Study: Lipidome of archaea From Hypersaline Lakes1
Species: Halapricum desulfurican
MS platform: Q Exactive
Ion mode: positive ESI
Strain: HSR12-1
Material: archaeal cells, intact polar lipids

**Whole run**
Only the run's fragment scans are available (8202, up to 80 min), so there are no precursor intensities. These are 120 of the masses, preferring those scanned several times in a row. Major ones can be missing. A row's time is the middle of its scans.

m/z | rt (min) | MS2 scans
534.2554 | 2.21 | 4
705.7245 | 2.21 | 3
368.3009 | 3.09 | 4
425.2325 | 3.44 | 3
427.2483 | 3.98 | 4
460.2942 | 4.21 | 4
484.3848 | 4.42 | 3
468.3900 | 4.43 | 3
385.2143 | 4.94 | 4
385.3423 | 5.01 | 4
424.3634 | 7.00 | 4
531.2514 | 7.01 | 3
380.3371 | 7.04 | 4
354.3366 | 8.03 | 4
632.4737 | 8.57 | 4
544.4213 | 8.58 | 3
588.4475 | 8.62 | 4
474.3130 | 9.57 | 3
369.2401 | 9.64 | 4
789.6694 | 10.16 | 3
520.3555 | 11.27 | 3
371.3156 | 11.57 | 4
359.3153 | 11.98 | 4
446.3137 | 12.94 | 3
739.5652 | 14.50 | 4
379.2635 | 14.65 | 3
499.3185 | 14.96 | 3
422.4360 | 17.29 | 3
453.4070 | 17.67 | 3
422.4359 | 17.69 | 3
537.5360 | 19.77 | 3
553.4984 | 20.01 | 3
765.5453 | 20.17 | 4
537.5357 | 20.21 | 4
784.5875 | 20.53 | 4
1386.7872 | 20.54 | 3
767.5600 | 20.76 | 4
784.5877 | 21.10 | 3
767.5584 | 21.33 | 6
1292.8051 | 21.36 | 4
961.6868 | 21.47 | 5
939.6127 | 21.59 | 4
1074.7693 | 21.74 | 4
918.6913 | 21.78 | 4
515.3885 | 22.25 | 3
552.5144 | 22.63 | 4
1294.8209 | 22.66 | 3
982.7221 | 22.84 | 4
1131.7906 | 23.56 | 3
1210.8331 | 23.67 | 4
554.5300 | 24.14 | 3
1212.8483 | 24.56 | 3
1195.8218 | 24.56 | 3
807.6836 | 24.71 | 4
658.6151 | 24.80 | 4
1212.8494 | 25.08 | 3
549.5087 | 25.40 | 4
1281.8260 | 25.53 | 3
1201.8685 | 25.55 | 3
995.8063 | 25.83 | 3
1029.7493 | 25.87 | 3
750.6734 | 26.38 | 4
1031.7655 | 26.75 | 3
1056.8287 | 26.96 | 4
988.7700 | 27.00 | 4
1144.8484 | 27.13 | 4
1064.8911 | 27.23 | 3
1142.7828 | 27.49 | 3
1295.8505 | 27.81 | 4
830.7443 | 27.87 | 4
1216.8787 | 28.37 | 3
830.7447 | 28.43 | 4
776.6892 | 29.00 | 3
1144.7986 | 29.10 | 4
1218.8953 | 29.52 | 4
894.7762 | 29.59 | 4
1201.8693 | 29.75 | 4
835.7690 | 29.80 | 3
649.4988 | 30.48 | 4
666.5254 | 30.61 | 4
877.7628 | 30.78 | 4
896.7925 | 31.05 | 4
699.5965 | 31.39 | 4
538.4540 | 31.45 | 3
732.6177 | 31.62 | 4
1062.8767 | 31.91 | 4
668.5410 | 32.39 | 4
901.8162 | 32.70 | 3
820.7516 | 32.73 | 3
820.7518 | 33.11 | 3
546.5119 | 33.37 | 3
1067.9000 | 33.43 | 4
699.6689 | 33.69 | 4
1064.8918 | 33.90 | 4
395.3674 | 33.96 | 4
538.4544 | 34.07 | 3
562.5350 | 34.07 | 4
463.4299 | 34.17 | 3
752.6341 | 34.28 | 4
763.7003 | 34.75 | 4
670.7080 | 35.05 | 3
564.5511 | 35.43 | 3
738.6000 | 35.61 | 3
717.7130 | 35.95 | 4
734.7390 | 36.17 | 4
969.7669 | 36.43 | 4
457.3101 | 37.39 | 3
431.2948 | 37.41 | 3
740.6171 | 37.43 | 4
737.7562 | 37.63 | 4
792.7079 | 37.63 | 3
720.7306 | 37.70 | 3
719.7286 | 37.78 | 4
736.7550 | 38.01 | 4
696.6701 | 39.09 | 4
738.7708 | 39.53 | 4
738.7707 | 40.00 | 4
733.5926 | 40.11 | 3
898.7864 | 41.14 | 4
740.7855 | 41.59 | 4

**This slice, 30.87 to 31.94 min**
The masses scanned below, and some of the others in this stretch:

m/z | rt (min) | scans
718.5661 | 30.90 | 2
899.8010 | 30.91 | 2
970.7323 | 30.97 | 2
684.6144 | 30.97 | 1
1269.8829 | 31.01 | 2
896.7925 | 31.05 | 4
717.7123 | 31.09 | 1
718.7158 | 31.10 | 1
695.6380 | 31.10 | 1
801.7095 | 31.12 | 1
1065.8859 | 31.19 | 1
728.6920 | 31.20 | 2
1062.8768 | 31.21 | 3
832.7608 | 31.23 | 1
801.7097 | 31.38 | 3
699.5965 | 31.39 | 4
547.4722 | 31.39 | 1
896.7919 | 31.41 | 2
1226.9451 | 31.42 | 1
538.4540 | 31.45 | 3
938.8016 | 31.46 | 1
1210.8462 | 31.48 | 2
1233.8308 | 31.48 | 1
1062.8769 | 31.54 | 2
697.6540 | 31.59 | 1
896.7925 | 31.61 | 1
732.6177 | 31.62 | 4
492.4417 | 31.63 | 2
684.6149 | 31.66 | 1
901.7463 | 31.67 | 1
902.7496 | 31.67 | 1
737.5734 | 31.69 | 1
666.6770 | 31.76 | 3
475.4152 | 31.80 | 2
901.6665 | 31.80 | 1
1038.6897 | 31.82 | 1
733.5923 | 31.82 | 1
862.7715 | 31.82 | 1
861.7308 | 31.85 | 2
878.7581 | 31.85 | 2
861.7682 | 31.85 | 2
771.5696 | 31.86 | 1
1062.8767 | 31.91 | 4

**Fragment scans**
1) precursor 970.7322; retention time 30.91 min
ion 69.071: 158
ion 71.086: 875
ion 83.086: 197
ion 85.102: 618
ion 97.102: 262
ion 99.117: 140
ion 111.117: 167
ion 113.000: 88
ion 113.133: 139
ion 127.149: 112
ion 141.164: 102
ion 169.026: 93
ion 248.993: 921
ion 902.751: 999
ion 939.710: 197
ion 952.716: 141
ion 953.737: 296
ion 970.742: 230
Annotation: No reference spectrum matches. Formula: undetermined. Fragments with one fitting formula: 141.164 C10H21+, 127.149 C9H19+, 113.133 C8H17+, 111.117 C8H15+, 99.117 C7H15+, 97.102 C7H13+, 85.102 C6H13+, 83.086 C6H11+, 69.071 C5H9+.

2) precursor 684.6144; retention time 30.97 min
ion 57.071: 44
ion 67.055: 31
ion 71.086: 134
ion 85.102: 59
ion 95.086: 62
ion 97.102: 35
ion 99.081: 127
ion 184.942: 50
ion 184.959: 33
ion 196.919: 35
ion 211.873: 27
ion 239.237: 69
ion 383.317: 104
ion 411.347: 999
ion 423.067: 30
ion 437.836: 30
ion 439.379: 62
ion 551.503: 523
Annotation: [M+NH4]+ of TG 38:0, C41H78O6 (rule-based lipid annotation). Only the total of carbons and double bonds is known.
Peaks:
- 57.071 = C4H9+
- 71.086 = C5H11+
- 85.102 = C6H13+
- 95.086 = C7H11+
- 99.081 = C6H11O+
- 239.237 = C16H31O+
- 383.317 = C23H43O4+

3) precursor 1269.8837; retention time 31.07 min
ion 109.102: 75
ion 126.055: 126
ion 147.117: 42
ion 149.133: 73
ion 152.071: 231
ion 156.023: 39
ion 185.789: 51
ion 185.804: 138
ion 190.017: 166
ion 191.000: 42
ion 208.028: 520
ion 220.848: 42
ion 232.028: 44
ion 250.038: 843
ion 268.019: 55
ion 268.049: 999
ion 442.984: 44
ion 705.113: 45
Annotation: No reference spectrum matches. Formula: undetermined. Fragments with one fitting formula: 152.071 C8H10NO2+, 149.133 C11H17+, 126.055 C6H8NO2+, 109.102 C8H13+.

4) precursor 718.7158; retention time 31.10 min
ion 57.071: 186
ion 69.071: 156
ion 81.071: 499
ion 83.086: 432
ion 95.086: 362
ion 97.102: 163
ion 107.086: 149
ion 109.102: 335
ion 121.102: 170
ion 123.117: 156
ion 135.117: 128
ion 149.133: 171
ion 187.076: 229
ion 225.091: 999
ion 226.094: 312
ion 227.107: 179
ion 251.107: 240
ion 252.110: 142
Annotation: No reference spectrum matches. Formula: undetermined. Fragments with one fitting formula: 123.117 C9H15+, 121.102 C9H13+, 109.102 C8H13+, 107.086 C8H11+, 97.102 C7H13+, 95.086 C7H11+, 83.086 C6H11+, 81.071 C6H9+, 69.071 C5H9+.

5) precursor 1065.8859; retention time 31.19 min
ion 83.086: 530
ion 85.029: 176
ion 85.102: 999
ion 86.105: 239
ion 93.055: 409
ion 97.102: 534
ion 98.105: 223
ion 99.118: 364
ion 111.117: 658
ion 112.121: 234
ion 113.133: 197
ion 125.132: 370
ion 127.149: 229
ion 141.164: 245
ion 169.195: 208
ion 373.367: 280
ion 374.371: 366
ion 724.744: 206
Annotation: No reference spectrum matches. Formula: undetermined. Fragments with one fitting formula: 127.149 C9H19+, 113.133 C8H17+, 111.117 C8H15+, 99.118 C7H15+, 97.102 C7H13+, 93.055 C3H9O3+, 85.102 C6H13+, 85.029 C4H5O2+, 83.086 C6H11+.

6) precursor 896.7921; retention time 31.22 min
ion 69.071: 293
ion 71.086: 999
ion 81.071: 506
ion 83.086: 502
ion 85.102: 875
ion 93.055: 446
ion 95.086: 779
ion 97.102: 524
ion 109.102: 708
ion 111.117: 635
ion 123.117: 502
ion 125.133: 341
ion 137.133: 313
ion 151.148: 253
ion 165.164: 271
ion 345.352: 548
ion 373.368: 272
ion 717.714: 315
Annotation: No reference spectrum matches. Formula: undetermined. Fragments with one fitting formula: 151.148 C11H19+, 137.133 C10H17+, 125.133 C9H17+, 123.117 C9H15+, 111.117 C8H15+, 109.102 C8H13+, 97.102 C7H13+, 95.086 C7H11+, 93.055 C3H9O3+, 85.102 C6H13+, 83.086 C6H11+, 81.071 C6H9+.

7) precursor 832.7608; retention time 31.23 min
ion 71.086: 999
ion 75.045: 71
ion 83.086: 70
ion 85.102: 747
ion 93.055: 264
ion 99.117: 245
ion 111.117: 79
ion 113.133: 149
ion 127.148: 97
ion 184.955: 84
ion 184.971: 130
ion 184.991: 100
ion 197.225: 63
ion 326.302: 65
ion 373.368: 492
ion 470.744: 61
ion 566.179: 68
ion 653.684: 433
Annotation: Tentatively CC(C)CCCC(C)CCCC(C)CCCC(C)CCOCC(COC1OC(CO)C(O)C(O)C1O)OCCC(C)CCCC(C)CCCC(C)CCCC(C)C or a related isomer (C49H98O8, [M+NH4]+). (p = 0.52).
Peaks:
- 71.086 = C5H11+
- 75.045 = C3H7O2+
- 83.086 = C6H11+
- 85.102 = C6H13+
- 93.055 = C3H9O3+
- 99.117 = C7H15+
- 111.117 = C8H15+
- 113.133 = C8H17+
- 127.148 = C9H19+
- 653.684 = C43H89O3+
Chance of each structure for C49H98O8 [M+NH4]+:
- CC(C)CCCC(C)CCCC(C)CCCC(C)CCOCC(COC1OC(CO)C(O)C(O)C1O)OCCC(C)CCCC(C)CCCC(C)CCCC(C)C (0.26)
- CC(C)CCCC(C)CCCC(C)CCCC(C)CCOCC(COC1OC(C(O)CO)C(O)C1O)OCCC(C)CCCC(C)CCCC(C)CCCC(C)C (0.19)
- CC(C)CCCC(C)CCCC(C)CCCC(C)CCOCC(COCCC(C)CCCC(C)CCCC(C)CCCC(C)C)OC1OC(CO)C(O)C(O)C1O (0.09)
- other (0.46)

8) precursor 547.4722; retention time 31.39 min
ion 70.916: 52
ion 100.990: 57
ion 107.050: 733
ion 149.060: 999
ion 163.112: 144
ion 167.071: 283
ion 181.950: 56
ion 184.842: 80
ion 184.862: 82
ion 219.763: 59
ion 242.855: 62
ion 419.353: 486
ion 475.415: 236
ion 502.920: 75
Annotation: The ion is C35H63O4+. (p = 0.99). Class: Fatty Acyls.
Peaks:
- 107.050 = C7H7O+
- 149.060 = C9H9O2+
- 163.112 = C11H15O+
- 167.071 = C9H11O3+
- 419.353 = C27H47O3+

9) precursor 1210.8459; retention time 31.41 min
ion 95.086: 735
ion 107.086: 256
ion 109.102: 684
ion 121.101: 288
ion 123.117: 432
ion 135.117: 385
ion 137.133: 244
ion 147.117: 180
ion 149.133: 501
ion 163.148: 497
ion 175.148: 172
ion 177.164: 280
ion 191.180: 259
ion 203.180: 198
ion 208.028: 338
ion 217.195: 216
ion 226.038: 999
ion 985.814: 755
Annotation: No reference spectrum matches. Formula: undetermined. Fragments with one fitting formula: 137.133 C10H17+, 135.117 C10H15+, 123.117 C9H15+, 121.101 C9H13+, 109.102 C8H13+, 107.086 C8H11+, 95.086 C7H11+.

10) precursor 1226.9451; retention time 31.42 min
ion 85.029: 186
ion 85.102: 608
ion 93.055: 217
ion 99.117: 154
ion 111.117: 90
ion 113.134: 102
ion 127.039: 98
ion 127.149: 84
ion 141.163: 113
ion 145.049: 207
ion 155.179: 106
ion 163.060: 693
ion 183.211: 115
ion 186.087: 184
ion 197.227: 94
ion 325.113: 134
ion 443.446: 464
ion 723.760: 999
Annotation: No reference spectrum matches. Formula: undetermined. Fragments with one fitting formula: 127.149 C9H19+, 127.039 C6H7O3+, 111.117 C8H15+, 99.117 C7H15+, 93.055 C3H9O3+, 85.102 C6H13+, 85.029 C4H5O2+.

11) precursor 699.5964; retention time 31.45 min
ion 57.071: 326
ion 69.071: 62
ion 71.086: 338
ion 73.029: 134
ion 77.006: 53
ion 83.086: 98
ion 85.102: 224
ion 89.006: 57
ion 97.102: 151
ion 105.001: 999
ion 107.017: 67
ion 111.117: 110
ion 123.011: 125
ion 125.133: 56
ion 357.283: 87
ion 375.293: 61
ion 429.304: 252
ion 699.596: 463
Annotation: Ion C42H83O5S+, likely [M+H]+ of C42H82O5S; structure open. (p = 0.71).
Peaks:
- 57.071 = C4H9+
- 69.071 = C5H9+
- 71.086 = C5H11+
- 73.029 = C3H5O2+
- 77.006 = C2H5OS+
- 83.086 = C6H11+
- 85.102 = C6H13+
- 89.006 = C3H5OS+
- 97.102 = C7H13+
- 105.001 = C3H5O2S+
- 107.017 = C3H7O2S+
- 111.117 = C8H15+
- 123.011 = C3H7O3S+
- 125.133 = C9H17+
- 357.283 = C21H41O2S+
- 699.596 = precursor
Chance of each structure for C42H82O5S [M+H]+:
- octadecyl 3-(3-octadecoxy-3-oxopropyl)sulfinylpropanoate, CCCCCCCCCCCCCCCCCCOC(=O)CCS(=O)CCC(=O)OCCCCCCCCCCCCCCCCCC (0.26)
- other (0.74)

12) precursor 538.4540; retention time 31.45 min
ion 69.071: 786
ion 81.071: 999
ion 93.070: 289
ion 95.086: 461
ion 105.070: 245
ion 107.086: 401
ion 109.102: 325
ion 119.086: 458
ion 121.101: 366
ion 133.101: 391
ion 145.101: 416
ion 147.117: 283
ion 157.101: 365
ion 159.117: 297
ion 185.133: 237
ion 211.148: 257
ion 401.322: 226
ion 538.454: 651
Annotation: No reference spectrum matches. Formula: undetermined. Fragments with one fitting formula: 147.117 C11H15+, 145.101 C11H13+, 133.101 C10H13+, 121.101 C9H13+, 119.086 C9H11+, 109.102 C8H13+, 107.086 C8H11+, 105.070 C8H9+, 95.086 C7H11+, 93.070 C7H9+, 81.071 C6H9+.

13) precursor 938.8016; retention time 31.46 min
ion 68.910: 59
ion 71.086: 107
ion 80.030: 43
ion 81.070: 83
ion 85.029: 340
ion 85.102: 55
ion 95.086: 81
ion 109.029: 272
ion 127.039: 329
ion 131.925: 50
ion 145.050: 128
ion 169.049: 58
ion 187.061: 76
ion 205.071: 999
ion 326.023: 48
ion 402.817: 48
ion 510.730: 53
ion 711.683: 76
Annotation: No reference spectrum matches. Formula: undetermined. Fragments with one fitting formula: 127.039 C6H7O3+, 109.029 C6H5O2+, 95.086 C7H11+, 85.102 C6H13+, 85.029 C4H5O2+, 81.070 C6H9+, 71.086 C5H11+.

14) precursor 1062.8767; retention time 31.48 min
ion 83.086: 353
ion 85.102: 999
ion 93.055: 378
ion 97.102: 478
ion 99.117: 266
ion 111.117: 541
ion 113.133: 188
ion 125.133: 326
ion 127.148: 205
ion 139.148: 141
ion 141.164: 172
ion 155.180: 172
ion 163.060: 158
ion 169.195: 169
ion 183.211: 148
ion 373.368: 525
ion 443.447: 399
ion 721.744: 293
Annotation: Ion C60H120NO13+, likely [M+NH4]+ of C60H116O13; structure open. (p = 0.74).
Peaks:
- 83.086 = C6H11+
- 85.102 = C6H13+
- 93.055 = C3H9O3+
- 97.102 = C7H13+
- 99.117 = C7H15+
- 111.117 = C8H15+
- 113.133 = C8H17+
- 125.133 = C9H17+
- 127.148 = C9H19+
- 139.148 = C10H19+
- 141.164 = C10H21+
- 155.180 = C11H23+
- 163.060 = C6H11O5+
- 169.195 = C12H25+
- 183.211 = C13H27+

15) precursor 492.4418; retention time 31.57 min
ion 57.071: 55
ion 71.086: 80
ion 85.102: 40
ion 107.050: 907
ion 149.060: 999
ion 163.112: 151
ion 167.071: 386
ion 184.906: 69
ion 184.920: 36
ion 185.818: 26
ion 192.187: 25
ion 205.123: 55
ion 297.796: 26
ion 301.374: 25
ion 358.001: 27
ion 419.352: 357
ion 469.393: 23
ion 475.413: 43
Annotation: Tentatively octadecyl 3-(3-tert-butyl-4-hydroxyphenyl)propanoate, CCCCCCCCCCCCCCCCCCOC(=O)CCc1ccc(O)c(C(C)(C)C)c1 or a related isomer (C31H54O3, [M+NH4]+). (p = 0.52). Class: Fatty Acyls.
Peaks:
- 57.071 = C4H9+
- 71.086 = C5H11+
- 85.102 = C6H13+
- 107.050 = C7H7O+
- 149.060 = C9H9O2+
- 163.112 = C11H15O+
- 167.071 = C9H11O3+
- 205.123 = C13H17O2+
Chance of each structure for C31H54O3 [M+NH4]+:
- octadecyl 3-(3-tert-butyl-4-hydroxyphenyl)propanoate, CCCCCCCCCCCCCCCCCCOC(=O)CCc1ccc(O)c(C(C)(C)C)c1 (0.41)
- tetradecyl 3-(3,5-ditert-butyl-4-hydroxyphenyl)propanoate, CCCCCCCCCCCCCCOC(=O)CCc1cc(C(C)(C)C)c(O)c(C(C)(C)C)c1 (0.04)
- other (0.55)

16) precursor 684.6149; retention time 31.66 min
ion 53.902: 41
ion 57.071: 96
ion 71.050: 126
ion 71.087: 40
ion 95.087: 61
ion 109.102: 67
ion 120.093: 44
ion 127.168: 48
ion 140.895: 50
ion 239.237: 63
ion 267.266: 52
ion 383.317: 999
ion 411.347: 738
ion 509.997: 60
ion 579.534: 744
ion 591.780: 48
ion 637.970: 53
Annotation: Ion C41H82NO6+, likely [M+NH4]+ of C41H78O6; structure open.

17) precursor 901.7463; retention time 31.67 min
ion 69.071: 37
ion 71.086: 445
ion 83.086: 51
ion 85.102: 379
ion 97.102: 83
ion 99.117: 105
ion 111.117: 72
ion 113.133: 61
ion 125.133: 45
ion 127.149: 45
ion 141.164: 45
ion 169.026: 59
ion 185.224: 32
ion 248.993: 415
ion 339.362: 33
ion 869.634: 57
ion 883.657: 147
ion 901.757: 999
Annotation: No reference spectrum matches. Formula: undetermined. Fragments with one fitting formula: 141.164 C10H21+, 127.149 C9H19+, 125.133 C9H17+, 113.133 C8H17+, 111.117 C8H15+, 99.117 C7H15+, 97.102 C7H13+, 85.102 C6H13+, 83.086 C6H11+, 71.086 C5H11+.

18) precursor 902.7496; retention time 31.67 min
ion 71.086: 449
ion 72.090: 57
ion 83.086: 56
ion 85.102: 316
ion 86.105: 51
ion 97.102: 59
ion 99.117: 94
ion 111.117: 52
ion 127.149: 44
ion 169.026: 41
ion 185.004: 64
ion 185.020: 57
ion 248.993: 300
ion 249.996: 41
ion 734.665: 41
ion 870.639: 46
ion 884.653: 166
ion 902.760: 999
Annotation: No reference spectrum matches. Formula: undetermined. Fragments with one fitting formula: 127.149 C9H19+, 111.117 C8H15+, 99.117 C7H15+, 97.102 C7H13+, 85.102 C6H13+, 83.086 C6H11+, 71.086 C5H11+.

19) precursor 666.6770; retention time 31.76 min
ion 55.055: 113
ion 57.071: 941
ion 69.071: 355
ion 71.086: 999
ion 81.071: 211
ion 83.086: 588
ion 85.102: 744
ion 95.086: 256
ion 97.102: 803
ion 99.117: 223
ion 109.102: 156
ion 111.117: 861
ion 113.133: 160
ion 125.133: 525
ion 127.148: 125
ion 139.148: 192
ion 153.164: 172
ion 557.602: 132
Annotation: Tentatively CC(=CCOCC(CO)OCC=C(C)CCCC(C)CCCC(C)CCCC(C)C)CCCC(C)CCCC(C)CCCC(C)C or a related isomer (C43H84O3, [M+NH4]+). (p = 0.50).
Peaks:
- 55.055 = C4H7+
- 57.071 = C4H9+
- 69.071 = C5H9+
- 71.086 = C5H11+
- 81.071 = C6H9+
- 83.086 = C6H11+
- 85.102 = C6H13+
- 95.086 = C7H11+
- 97.102 = C7H13+
- 99.117 = C7H15+
- 109.102 = C8H13+
- 111.117 = C8H15+
- 113.133 = C8H17+
- 125.133 = C9H17+
- 127.148 = C9H19+
- 139.148 = C10H19+
- 153.164 = C11H21+
Chance of each structure for C43H84O3 [M+NH4]+:
- CC(=CCOCC(CO)OCC=C(C)CCCC(C)CCCC(C)CCCC(C)C)CCCC(C)CCCC(C)CCCC(C)C (0.26)
- other (0.74)

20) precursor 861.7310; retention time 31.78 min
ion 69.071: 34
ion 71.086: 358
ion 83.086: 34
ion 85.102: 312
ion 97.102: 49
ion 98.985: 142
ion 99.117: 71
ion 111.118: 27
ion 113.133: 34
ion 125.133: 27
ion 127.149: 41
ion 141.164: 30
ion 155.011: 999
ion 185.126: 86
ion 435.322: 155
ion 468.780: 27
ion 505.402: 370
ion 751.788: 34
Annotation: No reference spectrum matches. Formula: undetermined. Fragments with one fitting formula: 99.117 C7H15+, 85.102 C6H13+.

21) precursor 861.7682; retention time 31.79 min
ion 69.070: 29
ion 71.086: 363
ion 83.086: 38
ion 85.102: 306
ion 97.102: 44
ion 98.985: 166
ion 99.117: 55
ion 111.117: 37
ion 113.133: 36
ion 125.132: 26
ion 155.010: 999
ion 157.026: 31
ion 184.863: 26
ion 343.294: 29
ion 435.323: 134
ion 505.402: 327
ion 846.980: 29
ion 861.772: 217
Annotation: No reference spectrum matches. Formula: undetermined. Fragments with one fitting formula: 99.117 C7H15+, 85.102 C6H13+, 71.086 C5H11+.

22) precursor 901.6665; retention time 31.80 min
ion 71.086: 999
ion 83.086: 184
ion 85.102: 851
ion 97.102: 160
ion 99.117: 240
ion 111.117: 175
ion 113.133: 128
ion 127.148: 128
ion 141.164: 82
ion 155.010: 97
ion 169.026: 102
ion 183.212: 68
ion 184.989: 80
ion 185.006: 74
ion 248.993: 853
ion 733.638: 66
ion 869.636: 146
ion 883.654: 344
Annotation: Tentatively PGP-Me, COP(=O)(O)OCC(O)COP(=O)(O)OCC(COCCC(C)CCCC(C)CCCC(C)CCCC(C)C)OCCC(C)CCCC(C)CCCC(C)CCCC(C)C or a related isomer (C47H98O11P2, [M+H]+). (p = 0.54).
Peaks:
- 71.086 = C5H11+
- 83.086 = C6H11+
- 85.102 = C6H13+
- 97.102 = C7H13+
- 99.117 = C7H15+
- 111.117 = C8H15+
- 113.133 = C8H17+
- 127.148 = C9H19+
- 141.164 = C10H21+
- 169.026 = C4H10O5P+
- 183.212 = C13H27+
- 248.993 = C4H11O8P2+
- 733.638 = C46H85O6+

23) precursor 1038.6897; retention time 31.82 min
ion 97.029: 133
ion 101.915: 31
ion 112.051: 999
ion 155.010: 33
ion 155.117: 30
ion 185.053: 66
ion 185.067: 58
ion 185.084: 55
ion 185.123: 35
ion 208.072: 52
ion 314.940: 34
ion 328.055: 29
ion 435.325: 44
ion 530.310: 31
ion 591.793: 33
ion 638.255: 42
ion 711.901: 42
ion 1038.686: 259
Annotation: Tentatively CDP-2,3-bis-O-(phytanyl)-glycerol, CC(C)CCCC(C)CCCC(C)CCCC(C)CCOCC(COP(=O)(O)OP(=O)(O)OCC1OC(n2ccc(N)nc2=O)C(O)C1O)OCCC(C)CCCC(C)CCCC(C)CCCC(C)C or a related isomer (C52H101N3O13P2, [M+H]+). (p = 0.51).
Peaks:
- 97.029 = C5H5O2+
- 112.051 = C4H6N3O+
- 185.067 = C5H13O7+
- 208.072 = C9H10N3O3+
- 1038.686 = precursor
Chance of each structure for C52H101N3O13P2 [M+H]+:
- CDP-2,3-bis-O-(phytanyl)-glycerol, CC(C)CCCC(C)CCCC(C)CCCC(C)CCOCC(COP(=O)(O)OP(=O)(O)OCC1OC(n2ccc(N)nc2=O)C(O)C1O)OCCC(C)CCCC(C)CCCC(C)CCCC(C)C (0.35)
- other (0.65)

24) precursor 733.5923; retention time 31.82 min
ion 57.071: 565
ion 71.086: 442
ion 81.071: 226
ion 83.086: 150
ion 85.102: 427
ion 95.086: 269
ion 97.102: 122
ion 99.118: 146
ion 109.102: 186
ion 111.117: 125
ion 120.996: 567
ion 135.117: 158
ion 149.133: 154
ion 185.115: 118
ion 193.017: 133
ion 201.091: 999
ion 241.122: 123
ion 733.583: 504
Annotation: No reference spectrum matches. Formula: undetermined. Fragments with one fitting formula: 149.133 C11H17+, 135.117 C10H15+, 111.117 C8H15+, 109.102 C8H13+, 99.118 C7H15+, 97.102 C7H13+, 95.086 C7H11+, 85.102 C6H13+, 83.086 C6H11+, 81.071 C6H9+.

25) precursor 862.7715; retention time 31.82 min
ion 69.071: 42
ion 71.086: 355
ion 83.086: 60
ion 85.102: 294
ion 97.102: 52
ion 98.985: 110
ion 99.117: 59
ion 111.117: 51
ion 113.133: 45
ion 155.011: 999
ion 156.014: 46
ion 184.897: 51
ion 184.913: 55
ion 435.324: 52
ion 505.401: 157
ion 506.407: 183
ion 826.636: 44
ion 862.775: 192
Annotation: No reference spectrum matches. Formula: undetermined. Fragments with one fitting formula: 111.117 C8H15+, 99.117 C7H15+, 85.102 C6H13+, 71.086 C5H11+.

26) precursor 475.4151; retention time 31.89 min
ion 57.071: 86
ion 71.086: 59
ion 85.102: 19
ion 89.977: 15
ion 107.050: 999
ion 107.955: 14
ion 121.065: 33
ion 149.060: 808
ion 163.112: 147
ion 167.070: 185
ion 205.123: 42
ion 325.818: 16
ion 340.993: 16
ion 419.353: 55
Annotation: The ion is C31H55O3+. (p = 1.00). Class: Fatty Acyls.
Peaks:
- 57.071 = C4H9+
- 71.086 = C5H11+
- 107.050 = C7H7O+
- 149.060 = C9H9O2+
- 163.112 = C11H15O+
- 167.070 = C9H11O3+
- 205.123 = C13H17O2+
- 419.353 = C27H47O3+ (loss of C4H8)

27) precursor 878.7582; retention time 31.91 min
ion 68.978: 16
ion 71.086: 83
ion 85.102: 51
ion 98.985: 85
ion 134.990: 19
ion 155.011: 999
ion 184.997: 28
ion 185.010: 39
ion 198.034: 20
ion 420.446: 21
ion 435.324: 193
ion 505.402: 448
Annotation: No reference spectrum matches. Formula: undetermined. Fragments with one fitting formula: 85.102 C6H13+, 71.086 C5H11+.

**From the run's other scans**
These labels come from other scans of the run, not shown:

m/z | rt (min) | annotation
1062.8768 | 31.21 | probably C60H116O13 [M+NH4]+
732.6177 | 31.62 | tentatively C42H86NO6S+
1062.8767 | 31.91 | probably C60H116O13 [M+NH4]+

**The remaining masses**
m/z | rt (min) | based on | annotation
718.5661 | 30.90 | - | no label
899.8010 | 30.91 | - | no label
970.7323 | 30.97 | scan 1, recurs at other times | no label (perhaps background, or a peak's tail)
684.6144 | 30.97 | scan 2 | TG 38:0, C41H78O6 [M+NH4]+
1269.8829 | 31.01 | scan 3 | no label
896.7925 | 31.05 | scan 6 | no label
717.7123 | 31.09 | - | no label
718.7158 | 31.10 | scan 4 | no label
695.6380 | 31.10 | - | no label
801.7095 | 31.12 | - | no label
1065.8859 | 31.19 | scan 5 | no label
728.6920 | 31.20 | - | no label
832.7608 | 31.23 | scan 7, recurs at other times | tentatively CC(C)CCCC(C)CCCC(C)CCCC(C)CCOCC(COC1OC(CO)C(O)C(O)C1O)OCCC(C)CCCC(C)CCCC(C)CCCC(C)C or an isomer, C49H98O8 [M+NH4]+ (perhaps background, or a peak's tail)
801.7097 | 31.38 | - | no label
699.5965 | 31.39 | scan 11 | probably C42H82O5S [M+H]+
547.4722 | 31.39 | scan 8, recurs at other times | C35H63O4+ (perhaps background, or a peak's tail)
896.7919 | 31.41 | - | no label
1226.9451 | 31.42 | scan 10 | no label
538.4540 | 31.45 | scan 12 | no label
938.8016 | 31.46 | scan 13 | no label
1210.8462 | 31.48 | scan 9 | no label
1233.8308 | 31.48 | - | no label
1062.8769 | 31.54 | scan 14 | probably C60H116O13 [M+NH4]+
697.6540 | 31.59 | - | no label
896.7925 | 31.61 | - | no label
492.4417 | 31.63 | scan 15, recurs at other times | tentatively octadecyl 3-(3-tert-butyl-4-hydroxyphenyl)propanoate or an isomer, C31H54O3 [M+NH4]+, usually a lab contaminant (perhaps background, or a peak's tail)
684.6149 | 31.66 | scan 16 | probably C41H78O6 [M+NH4]+
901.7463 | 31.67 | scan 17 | no label
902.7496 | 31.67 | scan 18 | no label
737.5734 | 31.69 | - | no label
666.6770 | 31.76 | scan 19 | tentatively CC(=CCOCC(CO)OCC=C(C)CCCC(C)CCCC(C)CCCC(C)C)CCCC(C)CCCC(C)CCCC(C)C or an isomer, C43H84O3 [M+NH4]+
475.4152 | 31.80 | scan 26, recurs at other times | C31H55O3+ (perhaps background, or a peak's tail)
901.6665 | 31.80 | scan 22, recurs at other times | tentatively PGP-Me or an isomer, C47H98O11P2 [M+H]+ (perhaps background, or a peak's tail)
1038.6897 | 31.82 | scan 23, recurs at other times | tentatively CDP-2,3-bis-O-(phytanyl)-glycerol or an isomer, C52H101N3O13P2 [M+H]+ (perhaps background, or a peak's tail)
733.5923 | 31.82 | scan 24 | no label
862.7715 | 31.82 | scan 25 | no label
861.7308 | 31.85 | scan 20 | no label
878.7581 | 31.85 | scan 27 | no label
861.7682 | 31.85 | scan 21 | no label
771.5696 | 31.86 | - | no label